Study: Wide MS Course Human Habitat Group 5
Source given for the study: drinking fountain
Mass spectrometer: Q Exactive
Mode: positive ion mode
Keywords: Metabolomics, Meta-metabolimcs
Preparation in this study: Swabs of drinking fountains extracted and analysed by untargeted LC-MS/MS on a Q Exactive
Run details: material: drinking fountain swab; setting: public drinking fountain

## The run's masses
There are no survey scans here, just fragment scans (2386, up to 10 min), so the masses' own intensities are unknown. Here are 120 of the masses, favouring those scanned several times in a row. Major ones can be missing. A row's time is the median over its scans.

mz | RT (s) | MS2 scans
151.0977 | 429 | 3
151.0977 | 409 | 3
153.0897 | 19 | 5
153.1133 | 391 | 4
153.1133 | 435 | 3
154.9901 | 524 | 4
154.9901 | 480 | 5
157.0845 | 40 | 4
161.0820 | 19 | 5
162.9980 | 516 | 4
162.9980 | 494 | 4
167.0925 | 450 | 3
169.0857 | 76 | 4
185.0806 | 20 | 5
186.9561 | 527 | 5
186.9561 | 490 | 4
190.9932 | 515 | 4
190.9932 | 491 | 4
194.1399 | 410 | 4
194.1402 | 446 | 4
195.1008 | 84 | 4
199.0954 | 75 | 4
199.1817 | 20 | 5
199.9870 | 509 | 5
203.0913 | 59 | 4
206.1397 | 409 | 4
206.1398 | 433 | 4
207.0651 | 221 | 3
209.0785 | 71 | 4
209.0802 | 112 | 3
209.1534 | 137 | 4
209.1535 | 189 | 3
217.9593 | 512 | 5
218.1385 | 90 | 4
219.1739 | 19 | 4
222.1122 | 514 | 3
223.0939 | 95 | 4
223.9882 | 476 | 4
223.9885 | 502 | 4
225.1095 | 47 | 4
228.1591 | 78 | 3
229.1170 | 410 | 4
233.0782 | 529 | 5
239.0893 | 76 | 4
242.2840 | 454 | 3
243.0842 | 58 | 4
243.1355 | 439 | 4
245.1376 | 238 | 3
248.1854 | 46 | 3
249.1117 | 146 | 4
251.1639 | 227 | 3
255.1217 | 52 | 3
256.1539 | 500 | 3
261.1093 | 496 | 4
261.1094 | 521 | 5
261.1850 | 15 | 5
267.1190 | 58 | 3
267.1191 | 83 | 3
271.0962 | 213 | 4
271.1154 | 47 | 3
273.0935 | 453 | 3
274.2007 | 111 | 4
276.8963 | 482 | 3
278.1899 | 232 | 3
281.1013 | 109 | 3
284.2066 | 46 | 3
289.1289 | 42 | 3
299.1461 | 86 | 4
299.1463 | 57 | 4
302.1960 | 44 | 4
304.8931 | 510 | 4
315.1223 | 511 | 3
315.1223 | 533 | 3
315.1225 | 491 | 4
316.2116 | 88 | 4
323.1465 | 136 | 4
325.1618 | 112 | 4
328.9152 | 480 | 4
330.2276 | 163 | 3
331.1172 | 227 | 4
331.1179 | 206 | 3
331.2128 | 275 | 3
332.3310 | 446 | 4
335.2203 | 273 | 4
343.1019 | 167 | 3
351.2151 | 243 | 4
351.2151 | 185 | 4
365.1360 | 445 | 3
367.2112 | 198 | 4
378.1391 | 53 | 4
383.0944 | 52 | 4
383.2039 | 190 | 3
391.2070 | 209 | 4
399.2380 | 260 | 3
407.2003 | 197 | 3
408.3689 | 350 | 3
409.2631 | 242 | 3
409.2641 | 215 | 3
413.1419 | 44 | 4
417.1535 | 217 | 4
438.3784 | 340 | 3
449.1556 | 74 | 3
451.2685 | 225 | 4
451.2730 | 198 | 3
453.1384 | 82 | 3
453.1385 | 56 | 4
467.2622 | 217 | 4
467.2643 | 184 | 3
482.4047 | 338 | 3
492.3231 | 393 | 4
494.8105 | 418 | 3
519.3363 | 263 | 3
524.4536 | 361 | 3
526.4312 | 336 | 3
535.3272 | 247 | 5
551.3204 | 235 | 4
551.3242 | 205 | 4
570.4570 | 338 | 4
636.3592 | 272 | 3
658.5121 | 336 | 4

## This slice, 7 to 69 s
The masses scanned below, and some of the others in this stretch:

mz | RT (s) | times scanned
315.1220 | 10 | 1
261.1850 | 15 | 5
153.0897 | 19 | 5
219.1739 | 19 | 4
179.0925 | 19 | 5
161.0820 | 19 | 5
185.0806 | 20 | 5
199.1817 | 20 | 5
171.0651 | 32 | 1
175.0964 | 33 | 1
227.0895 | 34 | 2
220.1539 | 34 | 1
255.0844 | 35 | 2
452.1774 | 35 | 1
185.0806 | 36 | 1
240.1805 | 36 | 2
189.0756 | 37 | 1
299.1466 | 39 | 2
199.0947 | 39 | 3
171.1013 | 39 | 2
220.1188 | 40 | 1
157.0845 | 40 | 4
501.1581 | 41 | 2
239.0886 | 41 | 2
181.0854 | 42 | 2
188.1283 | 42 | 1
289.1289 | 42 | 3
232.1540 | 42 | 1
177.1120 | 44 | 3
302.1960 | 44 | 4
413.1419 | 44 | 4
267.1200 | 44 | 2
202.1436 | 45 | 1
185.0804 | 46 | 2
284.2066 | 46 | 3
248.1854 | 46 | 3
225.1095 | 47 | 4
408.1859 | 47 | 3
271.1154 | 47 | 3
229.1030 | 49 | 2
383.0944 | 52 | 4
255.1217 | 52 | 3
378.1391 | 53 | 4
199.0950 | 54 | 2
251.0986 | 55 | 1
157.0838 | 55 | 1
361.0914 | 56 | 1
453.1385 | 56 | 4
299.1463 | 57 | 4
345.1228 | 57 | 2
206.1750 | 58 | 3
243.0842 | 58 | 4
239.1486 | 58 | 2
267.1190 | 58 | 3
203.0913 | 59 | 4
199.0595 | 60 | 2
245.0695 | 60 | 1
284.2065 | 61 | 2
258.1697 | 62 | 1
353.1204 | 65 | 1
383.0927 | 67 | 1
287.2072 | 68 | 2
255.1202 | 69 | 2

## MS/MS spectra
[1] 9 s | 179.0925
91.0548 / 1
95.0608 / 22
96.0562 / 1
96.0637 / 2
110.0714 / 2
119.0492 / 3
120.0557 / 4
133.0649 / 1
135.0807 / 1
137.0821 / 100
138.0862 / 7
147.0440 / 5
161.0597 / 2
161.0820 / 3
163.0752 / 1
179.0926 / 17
Ion formula C8H11N4O+; adduct and structure open. Estimated probability 1.00.
Assigned peaks: m/z 179.0926 C8H11N4O+ precursor | m/z 137.0821 C6H9N4+ (loss of C2H2O) | m/z 95.0608 C5H7N2+ (loss of C3H4N2O)

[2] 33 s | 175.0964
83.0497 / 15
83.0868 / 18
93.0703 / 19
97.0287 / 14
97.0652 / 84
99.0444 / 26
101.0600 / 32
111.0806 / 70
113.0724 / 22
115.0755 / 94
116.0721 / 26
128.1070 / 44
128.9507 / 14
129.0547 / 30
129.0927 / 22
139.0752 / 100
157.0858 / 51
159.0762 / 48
Likely formula C8H14O4 ([M+H]+, ion C8H15O4+). Estimated probability 0.95.
Assigned peaks: m/z 157.0858 C8H13O3+ (loss of H2O) | m/z 139.0752 C8H11O2+ (loss of 2 H2O) | m/z 129.0547 C6H9O3+ (loss of C2H6O) | m/z 115.0755 C6H11O2+ (loss of C2H4O2) | m/z 111.0806 C7H11O+ (loss of CH2O2 + H2O) | m/z 101.0600 C5H9O2+ (loss of C3H6O2) | m/z 99.0444 C5H7O2+ (loss of C3H8O2) | m/z 97.0652 C6H9O+ (loss of C2H6O3) | m/z 97.0287 C5H5O2+ | m/z 93.0703 C7H9+ | m/z 83.0497 C5H7O+ (loss of C3H8O3)

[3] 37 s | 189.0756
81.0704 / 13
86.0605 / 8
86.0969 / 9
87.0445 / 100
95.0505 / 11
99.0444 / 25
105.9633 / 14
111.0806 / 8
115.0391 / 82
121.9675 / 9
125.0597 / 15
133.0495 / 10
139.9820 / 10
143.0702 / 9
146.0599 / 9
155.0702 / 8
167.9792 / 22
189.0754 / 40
Ion formula C8H13O5+; adduct and structure open. Estimated probability 0.99.
Assigned peaks: m/z 189.0754 C8H13O5+ precursor | m/z 143.0702 C7H11O3+ (loss of CH2O2) | m/z 133.0495 C5H9O4+ (loss of C3H4O) | m/z 125.0597 C7H9O2+ (loss of CH2O2 + H2O) | m/z 115.0391 C5H7O3+ (loss of C3H6O2) | m/z 111.0806 C7H11O+ (loss of CH2O4) | m/z 99.0444 C5H7O2+ (loss of C3H6O3) | m/z 87.0445 C4H7O2+ (loss of C4H6O3) | m/z 81.0704 C6H9+ (loss of C2H4O5)

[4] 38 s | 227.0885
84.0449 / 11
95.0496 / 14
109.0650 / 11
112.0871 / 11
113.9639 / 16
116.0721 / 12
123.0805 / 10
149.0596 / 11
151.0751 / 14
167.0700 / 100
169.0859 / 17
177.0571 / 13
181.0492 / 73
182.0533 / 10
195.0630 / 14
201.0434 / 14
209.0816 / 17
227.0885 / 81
Ion formula C9H16NaO5+; adduct and structure open. Another ion of the same compound would help confirm this. Estimated probability 0.94.
Assigned peaks: m/z 227.0885 C9H16NaO5+ precursor | m/z 195.0630 C8H12NaO4+ (loss of CH4O) | m/z 169.0859 C9H13O3+ | m/z 167.0700 C9H11O3+ | m/z 151.0751 C9H11O2+ | m/z 149.0596 C9H9O2+ | m/z 109.0650 C7H9O+ | m/z 95.0496 C6H7O+

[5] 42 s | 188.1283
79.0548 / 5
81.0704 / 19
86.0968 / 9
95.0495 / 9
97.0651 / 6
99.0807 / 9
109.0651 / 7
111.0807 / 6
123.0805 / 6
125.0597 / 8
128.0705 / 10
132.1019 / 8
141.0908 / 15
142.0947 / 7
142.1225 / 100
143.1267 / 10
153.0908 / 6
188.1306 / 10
Ion formula C9H18NO3+; adduct and structure open. Estimated probability 1.00.
Assigned peaks: m/z 153.0908 C9H13O2+ (loss of H2O + NH3) | m/z 142.1225 C8H16NO+ (loss of CH2O2) | m/z 141.0908 C8H13O2+ (loss of CH5NO) | m/z 132.1019 C6H14NO2+ (loss of C3H4O) | m/z 128.0705 C6H10NO2+ (loss of C3H8O) | m/z 125.0597 C7H9O2+ | m/z 111.0807 C7H11O+ (loss of C2H7NO2) | m/z 109.0651 C7H9O+ | m/z 99.0807 C6H11O+ (loss of C3H7NO2) | m/z 97.0651 C6H9O+ (loss of C3H9NO2) | m/z 95.0495 C6H7O+ | m/z 86.0968 C5H12N+ (loss of C4H6O3) | m/z 81.0704 C6H9+ (loss of C3H9NO3) | m/z 79.0548 C6H7+

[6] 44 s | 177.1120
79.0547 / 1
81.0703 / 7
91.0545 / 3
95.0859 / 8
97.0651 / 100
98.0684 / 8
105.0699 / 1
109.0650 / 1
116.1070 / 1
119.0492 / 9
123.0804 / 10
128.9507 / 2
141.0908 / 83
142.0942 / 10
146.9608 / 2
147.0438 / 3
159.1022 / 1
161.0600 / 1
Likely formula C8H16O4 ([M+H]+, ion C8H17O4+). Estimated probability 0.97.
Structure candidates for C8H16O4 [M+H]+, most likely first: CC(O)C1(O)CCC(O)OC1C (in silico) 18% | 2,3-Dihydropyrenophorolic acid, CC(O)CCC(O)CCC(=O)O 4% | none of these 78%
Assigned peaks: m/z 141.0908 C8H13O2+ (loss of 2 H2O) | m/z 97.0651 C6H9O+ | m/z 95.0859 C7H11+ | m/z 81.0703 C6H9+

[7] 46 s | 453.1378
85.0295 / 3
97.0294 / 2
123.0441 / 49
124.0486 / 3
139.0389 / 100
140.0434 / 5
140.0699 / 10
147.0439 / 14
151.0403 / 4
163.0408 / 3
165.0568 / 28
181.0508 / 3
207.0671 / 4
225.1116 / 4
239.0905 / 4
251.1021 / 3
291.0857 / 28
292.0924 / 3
Likely formula C21H24O11 ([M+H]+, ion C21H25O11+). Estimated probability 0.98. Likely class: Flavonoids.
Structure candidates for C21H24O11 [M+H]+, most likely first: Catechin 7-O-glucopyranoside, OCC1OC(Oc2cc(O)c3c(c2)OC(c2ccc(O)c(O)c2)C(O)C3)C(O)C(O)C1O 50% | Catechin-5-O-glucoside, OCC1OC(Oc2cc(O)cc3c2CC(O)C(c2ccc(O)c(O)c2)O3)C(O)C(O)C1O 17% | Catechin 4'-O-glucopyranoside, OCC1OC(Oc2ccc(C3Oc4cc(O)cc(O)c4CC3O)cc2O)C(O)C(O)C1O 7% | Catechin 3'-glucoside, OCC1OC(Oc2cc(C3Oc4cc(O)cc(O)c4CC3O)ccc2O)C(O)C(O)C1O 5% | none of these 21%
Assigned peaks: m/z 291.0857 C15H15O6+ (loss of C6H10O5) | m/z 239.0905 C12H15O5+ | m/z 147.0439 C9H7O2+ | m/z 139.0389 C7H7O3+ | m/z 123.0441 C7H7O2+

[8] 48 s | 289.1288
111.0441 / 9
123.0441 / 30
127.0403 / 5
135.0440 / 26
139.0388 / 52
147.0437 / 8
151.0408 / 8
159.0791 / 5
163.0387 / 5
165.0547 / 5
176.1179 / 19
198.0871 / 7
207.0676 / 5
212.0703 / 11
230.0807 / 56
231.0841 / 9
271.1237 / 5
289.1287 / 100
Likely formula C14H16N4O3 ([M+H]+, ion C14H17N4O3+). Estimated probability 0.77.
Assigned peaks: m/z 289.1287 C14H17N4O3+ precursor | m/z 230.0807 C13H12NO3+ (loss of CH5N3) | m/z 212.0703 C13H10NO2+ (loss of CH7N3O) | m/z 198.0871 C8H12N3O3+ (loss of C6H5N) | m/z 176.1179 C10H14N3+ (loss of C4H3NO3) | m/z 165.0547 C9H9O3+ (loss of C5H8N4) | m/z 163.0387 C9H7O3+ (loss of C5H10N4) | m/z 147.0437 C9H7O2+ (loss of C5H10N4O) | m/z 139.0388 C7H7O3+ (loss of C7H10N4) | m/z 135.0440 C8H7O2+ (loss of C6H10N4O) | m/z 123.0441 C7H7O2+ (loss of C7H10N4O) | m/z 111.0441 C6H7O2+ (loss of C8H10N4O)

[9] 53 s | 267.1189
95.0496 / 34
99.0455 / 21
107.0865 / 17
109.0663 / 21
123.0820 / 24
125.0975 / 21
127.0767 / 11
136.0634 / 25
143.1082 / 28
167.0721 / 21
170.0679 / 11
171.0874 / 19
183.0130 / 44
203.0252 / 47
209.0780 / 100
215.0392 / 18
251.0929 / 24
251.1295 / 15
By mass alone: 171.0874 C6H11N4O2+, 95.0496 C6H7O+.

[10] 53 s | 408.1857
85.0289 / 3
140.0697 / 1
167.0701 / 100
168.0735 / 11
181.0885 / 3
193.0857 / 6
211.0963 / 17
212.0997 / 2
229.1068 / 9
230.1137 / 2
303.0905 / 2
Tentatively COc1cc(CC(O)CO)cc(OC)c1OC1OC(CO)C(O)C(O)C1O or a related isomer (C17H26O10, [M+NH4]+). Estimated probability 0.53.
Assigned peaks: m/z 229.1068 C11H17O5+ (loss of C6H13NO5) | m/z 211.0963 C11H15O4+ (loss of C6H15NO6) | m/z 193.0857 C11H13O3+ | m/z 167.0701 C9H11O3+

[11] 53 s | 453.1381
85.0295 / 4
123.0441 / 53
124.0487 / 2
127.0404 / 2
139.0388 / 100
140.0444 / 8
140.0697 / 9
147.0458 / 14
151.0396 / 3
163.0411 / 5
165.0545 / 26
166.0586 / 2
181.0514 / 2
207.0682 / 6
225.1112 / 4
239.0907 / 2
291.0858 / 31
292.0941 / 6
Tentatively Catechin 7-O-glucopyranoside, OCC1OC(Oc2cc(O)c3c(c2)OC(c2ccc(O)c(O)c2)C(O)C3)C(O)C(O)C1O or a related isomer (C21H24O11, [M+H]+). Estimated probability 0.50. Likely class: Flavonoids.
Assigned peaks: m/z 291.0858 C15H15O6+ (loss of C6H10O5) | m/z 165.0545 C9H9O3+ | m/z 139.0388 C7H7O3+ | m/z 123.0441 C7H7O2+

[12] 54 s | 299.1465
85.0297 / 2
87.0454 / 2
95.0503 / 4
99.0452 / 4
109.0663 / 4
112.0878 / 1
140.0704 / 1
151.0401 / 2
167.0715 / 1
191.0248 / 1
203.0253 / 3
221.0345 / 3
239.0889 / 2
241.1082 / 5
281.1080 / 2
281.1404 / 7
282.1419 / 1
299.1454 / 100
By mass alone: 140.0704 C7H10NO2+.

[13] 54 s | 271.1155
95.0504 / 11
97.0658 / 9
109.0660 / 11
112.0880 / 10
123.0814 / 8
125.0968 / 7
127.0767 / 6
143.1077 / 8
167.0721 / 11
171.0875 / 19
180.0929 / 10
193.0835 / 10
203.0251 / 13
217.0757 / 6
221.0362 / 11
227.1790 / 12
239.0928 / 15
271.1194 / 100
Likely inorganic or metal-containing ion. A better scan would help confirm this. Estimated probability 0.66.

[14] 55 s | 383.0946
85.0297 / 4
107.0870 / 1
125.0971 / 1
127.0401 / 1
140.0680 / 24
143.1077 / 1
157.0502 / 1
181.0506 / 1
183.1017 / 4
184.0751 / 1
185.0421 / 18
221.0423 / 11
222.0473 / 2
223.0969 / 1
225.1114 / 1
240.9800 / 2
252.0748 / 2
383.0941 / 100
Ion formula C15H20NaO10+; adduct and structure open. Estimated probability 0.99.
Assigned peaks: m/z 383.0941 C15H20NaO10+ precursor | m/z 221.0423 C9H10NaO5+ (loss of C6H10O5) | m/z 185.0421 C6H10NaO5+ (loss of C9H10O5) | m/z 183.1017 C10H15O3+ (loss of C5H5NaO7) | m/z 181.0506 C9H9O4+

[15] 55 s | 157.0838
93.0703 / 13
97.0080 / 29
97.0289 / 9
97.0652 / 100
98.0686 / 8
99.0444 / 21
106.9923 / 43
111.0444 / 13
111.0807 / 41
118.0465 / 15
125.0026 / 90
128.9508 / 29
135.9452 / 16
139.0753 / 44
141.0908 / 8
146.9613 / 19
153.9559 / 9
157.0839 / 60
Tentative composition C6H14NaO3+. This spectrum alone may not be enough to confirm it.

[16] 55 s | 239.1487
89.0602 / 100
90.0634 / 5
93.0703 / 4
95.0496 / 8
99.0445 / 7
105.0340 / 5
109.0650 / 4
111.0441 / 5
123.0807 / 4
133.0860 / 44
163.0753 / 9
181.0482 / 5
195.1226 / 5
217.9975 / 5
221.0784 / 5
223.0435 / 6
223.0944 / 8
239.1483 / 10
Tentatively pentaethylene glycol, OCCOCCOCCOCCOCCO or a related isomer (C10H22O6, [M+H]+). Estimated probability 0.58.
Structure candidates for C10H22O6 [M+H]+, most likely first: pentaethylene glycol, OCCOCCOCCOCCOCCO 43% | none of these 57%
Assigned peaks: m/z 239.1483 C10H23O6+ precursor | m/z 195.1226 C8H19O5+ (loss of C2H4O) | m/z 133.0860 C6H13O3+ (loss of C4H10O3) | m/z 111.0441 C6H7O2+ | m/z 109.0650 C7H9O+ | m/z 105.0340 C7H5O+ | m/z 99.0445 C5H7O2+ | m/z 95.0496 C6H7O+ | m/z 89.0602 C4H9O2+ (loss of C6H14O4)

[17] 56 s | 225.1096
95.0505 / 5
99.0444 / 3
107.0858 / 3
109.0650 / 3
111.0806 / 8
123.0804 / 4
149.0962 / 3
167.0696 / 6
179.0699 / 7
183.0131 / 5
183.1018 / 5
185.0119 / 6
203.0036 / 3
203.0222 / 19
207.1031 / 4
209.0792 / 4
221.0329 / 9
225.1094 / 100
Likely formula C10H18O4 ([M+Na]+, ion C10H18NaO4+).

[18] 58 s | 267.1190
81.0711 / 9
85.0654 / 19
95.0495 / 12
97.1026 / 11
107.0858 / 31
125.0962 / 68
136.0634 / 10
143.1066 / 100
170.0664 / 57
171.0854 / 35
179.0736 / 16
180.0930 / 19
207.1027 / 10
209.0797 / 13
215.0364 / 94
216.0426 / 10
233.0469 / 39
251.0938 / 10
By mass alone: 143.1066 C8H15O2+, 107.0858 C8H11+, 95.0495 C6H7O+, 85.0654 C5H9O+.

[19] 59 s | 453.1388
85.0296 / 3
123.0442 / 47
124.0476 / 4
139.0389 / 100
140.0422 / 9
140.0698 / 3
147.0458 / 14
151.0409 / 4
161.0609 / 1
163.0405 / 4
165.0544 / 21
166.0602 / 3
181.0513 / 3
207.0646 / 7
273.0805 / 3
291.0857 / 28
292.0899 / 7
Tentatively Catechin 7-O-glucopyranoside, OCC1OC(Oc2cc(O)c3c(c2)OC(c2ccc(O)c(O)c2)C(O)C3)C(O)C(O)C1O or a related isomer (C21H24O11, [M+H]+). Estimated probability 0.50.
Assigned peaks: m/z 291.0857 C15H15O6+ (loss of C6H10O5) | m/z 207.0646 C11H11O4+ | m/z 165.0544 C9H9O3+ | m/z 139.0389 C7H7O3+ | m/z 123.0442 C7H7O2+

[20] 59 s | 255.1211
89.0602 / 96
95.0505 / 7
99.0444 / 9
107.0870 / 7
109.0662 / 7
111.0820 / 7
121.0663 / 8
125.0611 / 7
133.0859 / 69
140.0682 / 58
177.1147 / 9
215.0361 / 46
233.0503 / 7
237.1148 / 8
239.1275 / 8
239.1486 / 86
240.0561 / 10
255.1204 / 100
By mass alone: 133.0859 C6H13O3+, 99.0444 C5H7O2+, 89.0602 C4H9O2+.

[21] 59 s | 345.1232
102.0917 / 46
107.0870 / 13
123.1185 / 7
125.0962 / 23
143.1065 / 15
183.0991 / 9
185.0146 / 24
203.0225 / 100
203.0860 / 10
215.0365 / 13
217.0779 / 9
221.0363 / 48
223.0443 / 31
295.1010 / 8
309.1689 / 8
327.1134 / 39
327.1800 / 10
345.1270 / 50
Reads as calcium adduct ion (CaC11H28NO6Cl+). Estimated probability 0.50.

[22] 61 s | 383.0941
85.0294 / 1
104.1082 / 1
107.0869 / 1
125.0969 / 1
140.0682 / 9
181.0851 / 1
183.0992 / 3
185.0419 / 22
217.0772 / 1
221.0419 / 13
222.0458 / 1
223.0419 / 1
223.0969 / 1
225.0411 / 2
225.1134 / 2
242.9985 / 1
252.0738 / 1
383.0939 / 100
Likely formula C15H20O10 ([M+Na]+, ion C15H20NaO10+). Estimated probability 0.98.
Structure candidates for C15H20O10 [M+Na]+, most likely first: Glucosyringic acid, COc1cc(C(=O)O)cc(OC)c1OC1OC(CO)C(O)C(O)C1O 6% | Benzoic acid + 1O, 2MeO, O-Hex, COc1cc(C(=O)OC2OC(CO)C(O)C(O)C2O)cc(OC)c1O 6% | none of these 88%
Assigned peaks: m/z 383.0939 C15H20NaO10+ precursor | m/z 223.0419 C5H12NaO8+ (loss of C10H8O2) | m/z 221.0419 C9H10NaO5+ (loss of C6H10O5) | m/z 185.0419 C6H10NaO5+ (loss of C9H10O5) | m/z 183.0992 C8H16NaO3+ (loss of C7H4O7)

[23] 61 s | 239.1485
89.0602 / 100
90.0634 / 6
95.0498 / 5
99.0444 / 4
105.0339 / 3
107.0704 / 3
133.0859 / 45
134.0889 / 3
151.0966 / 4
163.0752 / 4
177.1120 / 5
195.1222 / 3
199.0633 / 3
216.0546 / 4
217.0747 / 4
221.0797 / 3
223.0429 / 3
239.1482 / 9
Ion formula C10H23O6+; adduct and structure open. May be an in-source fragment. Estimated probability 0.99.
Assigned peaks: m/z 239.1482 C10H23O6+ precursor | m/z 177.1120 C8H17O4+ (loss of C2H6O2) | m/z 133.0859 C6H13O3+ (loss of C4H10O3) | m/z 99.0444 C5H7O2+ | m/z 95.0498 C6H7O+ | m/z 89.0602 C4H9O2+ (loss of C6H14O4)

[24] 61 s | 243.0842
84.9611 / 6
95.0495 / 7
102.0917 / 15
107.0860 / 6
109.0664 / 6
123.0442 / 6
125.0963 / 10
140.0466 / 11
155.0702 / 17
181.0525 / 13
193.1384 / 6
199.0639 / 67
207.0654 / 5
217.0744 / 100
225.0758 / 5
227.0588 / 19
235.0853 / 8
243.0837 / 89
Unknown.

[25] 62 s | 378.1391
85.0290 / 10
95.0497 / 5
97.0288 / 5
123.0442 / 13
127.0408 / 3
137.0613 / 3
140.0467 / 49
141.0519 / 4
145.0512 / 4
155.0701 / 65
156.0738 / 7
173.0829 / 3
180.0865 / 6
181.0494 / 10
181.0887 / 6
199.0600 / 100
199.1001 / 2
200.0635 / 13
Comes out with scan 22, and the two masses fit one molecule, C15H20O10, as [M+Na]+ there and [M+NH4]+ here. [M+NH4]+ of C15H20O10: Glucosyringic acid, COc1cc(C(=O)O)cc(OC)c1OC1OC(CO)C(O)C(O)C1O, or an isomer much like it. Estimated probability 0.94.
Structure candidates for C15H20O10 [M+NH4]+, most likely first: Glucosyringic acid, COc1cc(C(=O)O)cc(OC)c1OC1OC(CO)C(O)C(O)C1O 40% | Benzoic acid + 1O, 2MeO, O-Hex, COc1cc(C(=O)OC2OC(CO)C(O)C(O)C2O)cc(OC)c1O 12% | none of these 48%
Assigned peaks: m/z 199.0600 C9H11O5+ (loss of C6H13NO5) | m/z 181.0494 C9H9O4+ (loss of C6H15NO6) | m/z 180.0865 C6H14NO5+ (loss of C9H10O5) | m/z 155.0701 C8H11O3+ | m/z 140.0467 C7H8O3+• | m/z 123.0442 C7H7O2+ | m/z 97.0288 C5H5O2+ | m/z 95.0497 C6H7O+ | m/z 85.0290 C4H5O2+

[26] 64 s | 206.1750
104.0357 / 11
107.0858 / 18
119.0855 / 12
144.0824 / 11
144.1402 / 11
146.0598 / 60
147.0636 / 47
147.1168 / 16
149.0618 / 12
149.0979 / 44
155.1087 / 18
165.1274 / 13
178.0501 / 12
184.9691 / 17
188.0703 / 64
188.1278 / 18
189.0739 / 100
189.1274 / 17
Tentative composition C10H24NO3+. Much of the strong signal is not assigned to this ion.

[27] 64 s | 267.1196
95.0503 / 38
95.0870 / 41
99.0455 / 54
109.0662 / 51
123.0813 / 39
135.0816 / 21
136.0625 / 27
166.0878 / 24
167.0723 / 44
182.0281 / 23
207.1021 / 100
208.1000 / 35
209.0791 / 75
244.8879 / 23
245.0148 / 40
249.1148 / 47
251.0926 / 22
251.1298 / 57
Not annotated.

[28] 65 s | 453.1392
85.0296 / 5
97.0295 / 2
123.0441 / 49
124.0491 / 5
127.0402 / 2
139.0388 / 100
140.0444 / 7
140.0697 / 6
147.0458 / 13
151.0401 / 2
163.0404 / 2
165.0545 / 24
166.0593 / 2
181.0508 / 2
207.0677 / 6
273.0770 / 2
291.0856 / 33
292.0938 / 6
Tentatively Catechin 7-O-glucopyranoside, OCC1OC(Oc2cc(O)c3c(c2)OC(c2ccc(O)c(O)c2)C(O)C3)C(O)C(O)C1O or a related isomer (C21H24O11, [M+H]+). Estimated probability 0.50.
Assigned peaks: m/z 291.0856 C15H15O6+ (loss of C6H10O5) | m/z 165.0545 C9H9O3+ | m/z 139.0388 C7H7O3+ | m/z 123.0441 C7H7O2+

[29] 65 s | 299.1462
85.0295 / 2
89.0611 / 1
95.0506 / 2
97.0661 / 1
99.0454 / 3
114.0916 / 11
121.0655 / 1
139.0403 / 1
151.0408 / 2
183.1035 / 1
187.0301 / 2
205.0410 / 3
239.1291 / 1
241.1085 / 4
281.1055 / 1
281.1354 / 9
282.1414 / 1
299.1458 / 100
Tentative composition C13H24NaO6+. A better scan would help confirm this.

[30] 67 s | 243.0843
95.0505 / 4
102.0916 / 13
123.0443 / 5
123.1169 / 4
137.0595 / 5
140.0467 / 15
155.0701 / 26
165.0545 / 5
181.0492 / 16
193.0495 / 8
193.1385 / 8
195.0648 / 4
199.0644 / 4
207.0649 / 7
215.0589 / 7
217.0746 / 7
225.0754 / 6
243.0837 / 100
Mass differences fit H2O to 225.0754. By mass alone: 155.0701 C8H11O3+.

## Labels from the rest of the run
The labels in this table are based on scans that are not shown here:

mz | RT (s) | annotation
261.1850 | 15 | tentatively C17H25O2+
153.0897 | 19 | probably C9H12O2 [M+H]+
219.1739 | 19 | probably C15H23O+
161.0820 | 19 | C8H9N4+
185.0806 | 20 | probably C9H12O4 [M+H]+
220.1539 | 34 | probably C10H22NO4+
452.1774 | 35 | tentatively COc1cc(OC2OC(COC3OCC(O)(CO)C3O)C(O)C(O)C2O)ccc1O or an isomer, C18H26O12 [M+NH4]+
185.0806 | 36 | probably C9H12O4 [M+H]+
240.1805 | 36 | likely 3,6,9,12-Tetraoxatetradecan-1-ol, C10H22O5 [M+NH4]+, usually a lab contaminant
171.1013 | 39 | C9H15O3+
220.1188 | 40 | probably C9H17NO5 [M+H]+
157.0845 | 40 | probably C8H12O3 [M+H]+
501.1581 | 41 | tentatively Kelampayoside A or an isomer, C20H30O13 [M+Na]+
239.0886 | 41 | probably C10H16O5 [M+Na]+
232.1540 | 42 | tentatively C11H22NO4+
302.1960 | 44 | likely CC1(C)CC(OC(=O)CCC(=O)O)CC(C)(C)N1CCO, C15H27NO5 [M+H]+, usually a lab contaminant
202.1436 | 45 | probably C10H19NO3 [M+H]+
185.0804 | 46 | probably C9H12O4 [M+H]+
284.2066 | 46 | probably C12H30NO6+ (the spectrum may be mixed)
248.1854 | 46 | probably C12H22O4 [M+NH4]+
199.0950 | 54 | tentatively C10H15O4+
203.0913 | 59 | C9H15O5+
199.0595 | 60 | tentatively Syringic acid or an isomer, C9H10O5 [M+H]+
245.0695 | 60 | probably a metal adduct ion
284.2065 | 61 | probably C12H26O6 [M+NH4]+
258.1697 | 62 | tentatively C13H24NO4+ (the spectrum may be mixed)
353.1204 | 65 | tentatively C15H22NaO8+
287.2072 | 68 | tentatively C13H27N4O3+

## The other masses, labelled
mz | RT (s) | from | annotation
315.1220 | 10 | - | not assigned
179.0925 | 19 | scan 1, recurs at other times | C8H11N4O+ (perhaps background, or a peak's tail)
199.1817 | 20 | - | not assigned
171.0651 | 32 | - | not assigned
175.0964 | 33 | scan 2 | probably C8H14O4 [M+H]+
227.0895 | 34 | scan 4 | probably C9H16NaO5+
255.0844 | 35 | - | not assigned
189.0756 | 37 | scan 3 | C8H13O5+
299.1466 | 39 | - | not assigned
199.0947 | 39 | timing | probably [M+Na]+ of the molecule that gives 177.1120 (C8H16O4)
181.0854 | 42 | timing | probably [M+H-2H2O]+ of the molecule that gives 239.0886 (C10H16O5)
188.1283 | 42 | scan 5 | C9H18NO3+
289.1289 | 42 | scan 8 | probably C14H16N4O3 [M+H]+
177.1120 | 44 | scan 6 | probably C8H16O4 [M+H]+
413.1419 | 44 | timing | probably [M+Na]+ of the molecule that gives 408.1859 (tentatively COc1cc(CC(O)CO)cc(OC)c1OC1OC(CO)C(O)C(O)C1O or an isomer)
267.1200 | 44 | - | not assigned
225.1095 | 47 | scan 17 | probably C10H18O4 [M+Na]+
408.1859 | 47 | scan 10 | tentatively COc1cc(CC(O)CO)cc(OC)c1OC1OC(CO)C(O)C(O)C1O or an isomer, C17H26O10 [M+NH4]+
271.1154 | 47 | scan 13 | probably an inorganic or metal-containing ion
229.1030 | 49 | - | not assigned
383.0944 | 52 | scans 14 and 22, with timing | probably [M+Na]+ of the molecule that gives 378.1391 (Glucosyringic acid or an isomer)
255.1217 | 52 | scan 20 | not assigned
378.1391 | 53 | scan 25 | Glucosyringic acid or an isomer, C15H20O10 [M+NH4]+
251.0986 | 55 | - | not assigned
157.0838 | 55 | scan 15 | tentatively C6H14NaO3+
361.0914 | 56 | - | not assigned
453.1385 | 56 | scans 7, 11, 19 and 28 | tentatively Catechin 7-O-glucopyranoside or an isomer, C21H24O11 [M+H]+
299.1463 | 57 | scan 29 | tentatively C13H24NaO6+
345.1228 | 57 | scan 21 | probably a calcium adduct ion
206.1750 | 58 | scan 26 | tentatively C10H24NO3+ (the spectrum may be mixed)
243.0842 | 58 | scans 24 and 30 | not assigned
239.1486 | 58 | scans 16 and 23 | tentatively pentaethylene glycol or an isomer, C10H22O6 [M+H]+, usually a lab contaminant
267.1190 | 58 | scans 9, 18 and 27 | not assigned
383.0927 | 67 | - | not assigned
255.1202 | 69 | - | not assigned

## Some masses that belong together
- At 41 s, 2 masses probably come from one molecule, C10H16O5: 239.0886 [M+Na]+ and 181.0854 [M+H-2H2O]+.
- At 44 s, 2 masses probably come from one molecule, C8H16O4: 177.1120 [M+H]+ and 199.0947 [M+Na]+.
- At 47 s, 2 masses probably come from one molecule, tentatively COc1cc(CC(O)CO)cc(OC)c1OC1OC(CO)C(O)C(O)C1O or an isomer (C17H26O10): 408.1859 [M+NH4]+ and 413.1419 [M+Na]+.
- At 53 s, 2 masses probably come from one molecule, Glucosyringic acid or an isomer (C15H20O10): 378.1391 [M+NH4]+ and 383.0944 [M+Na]+.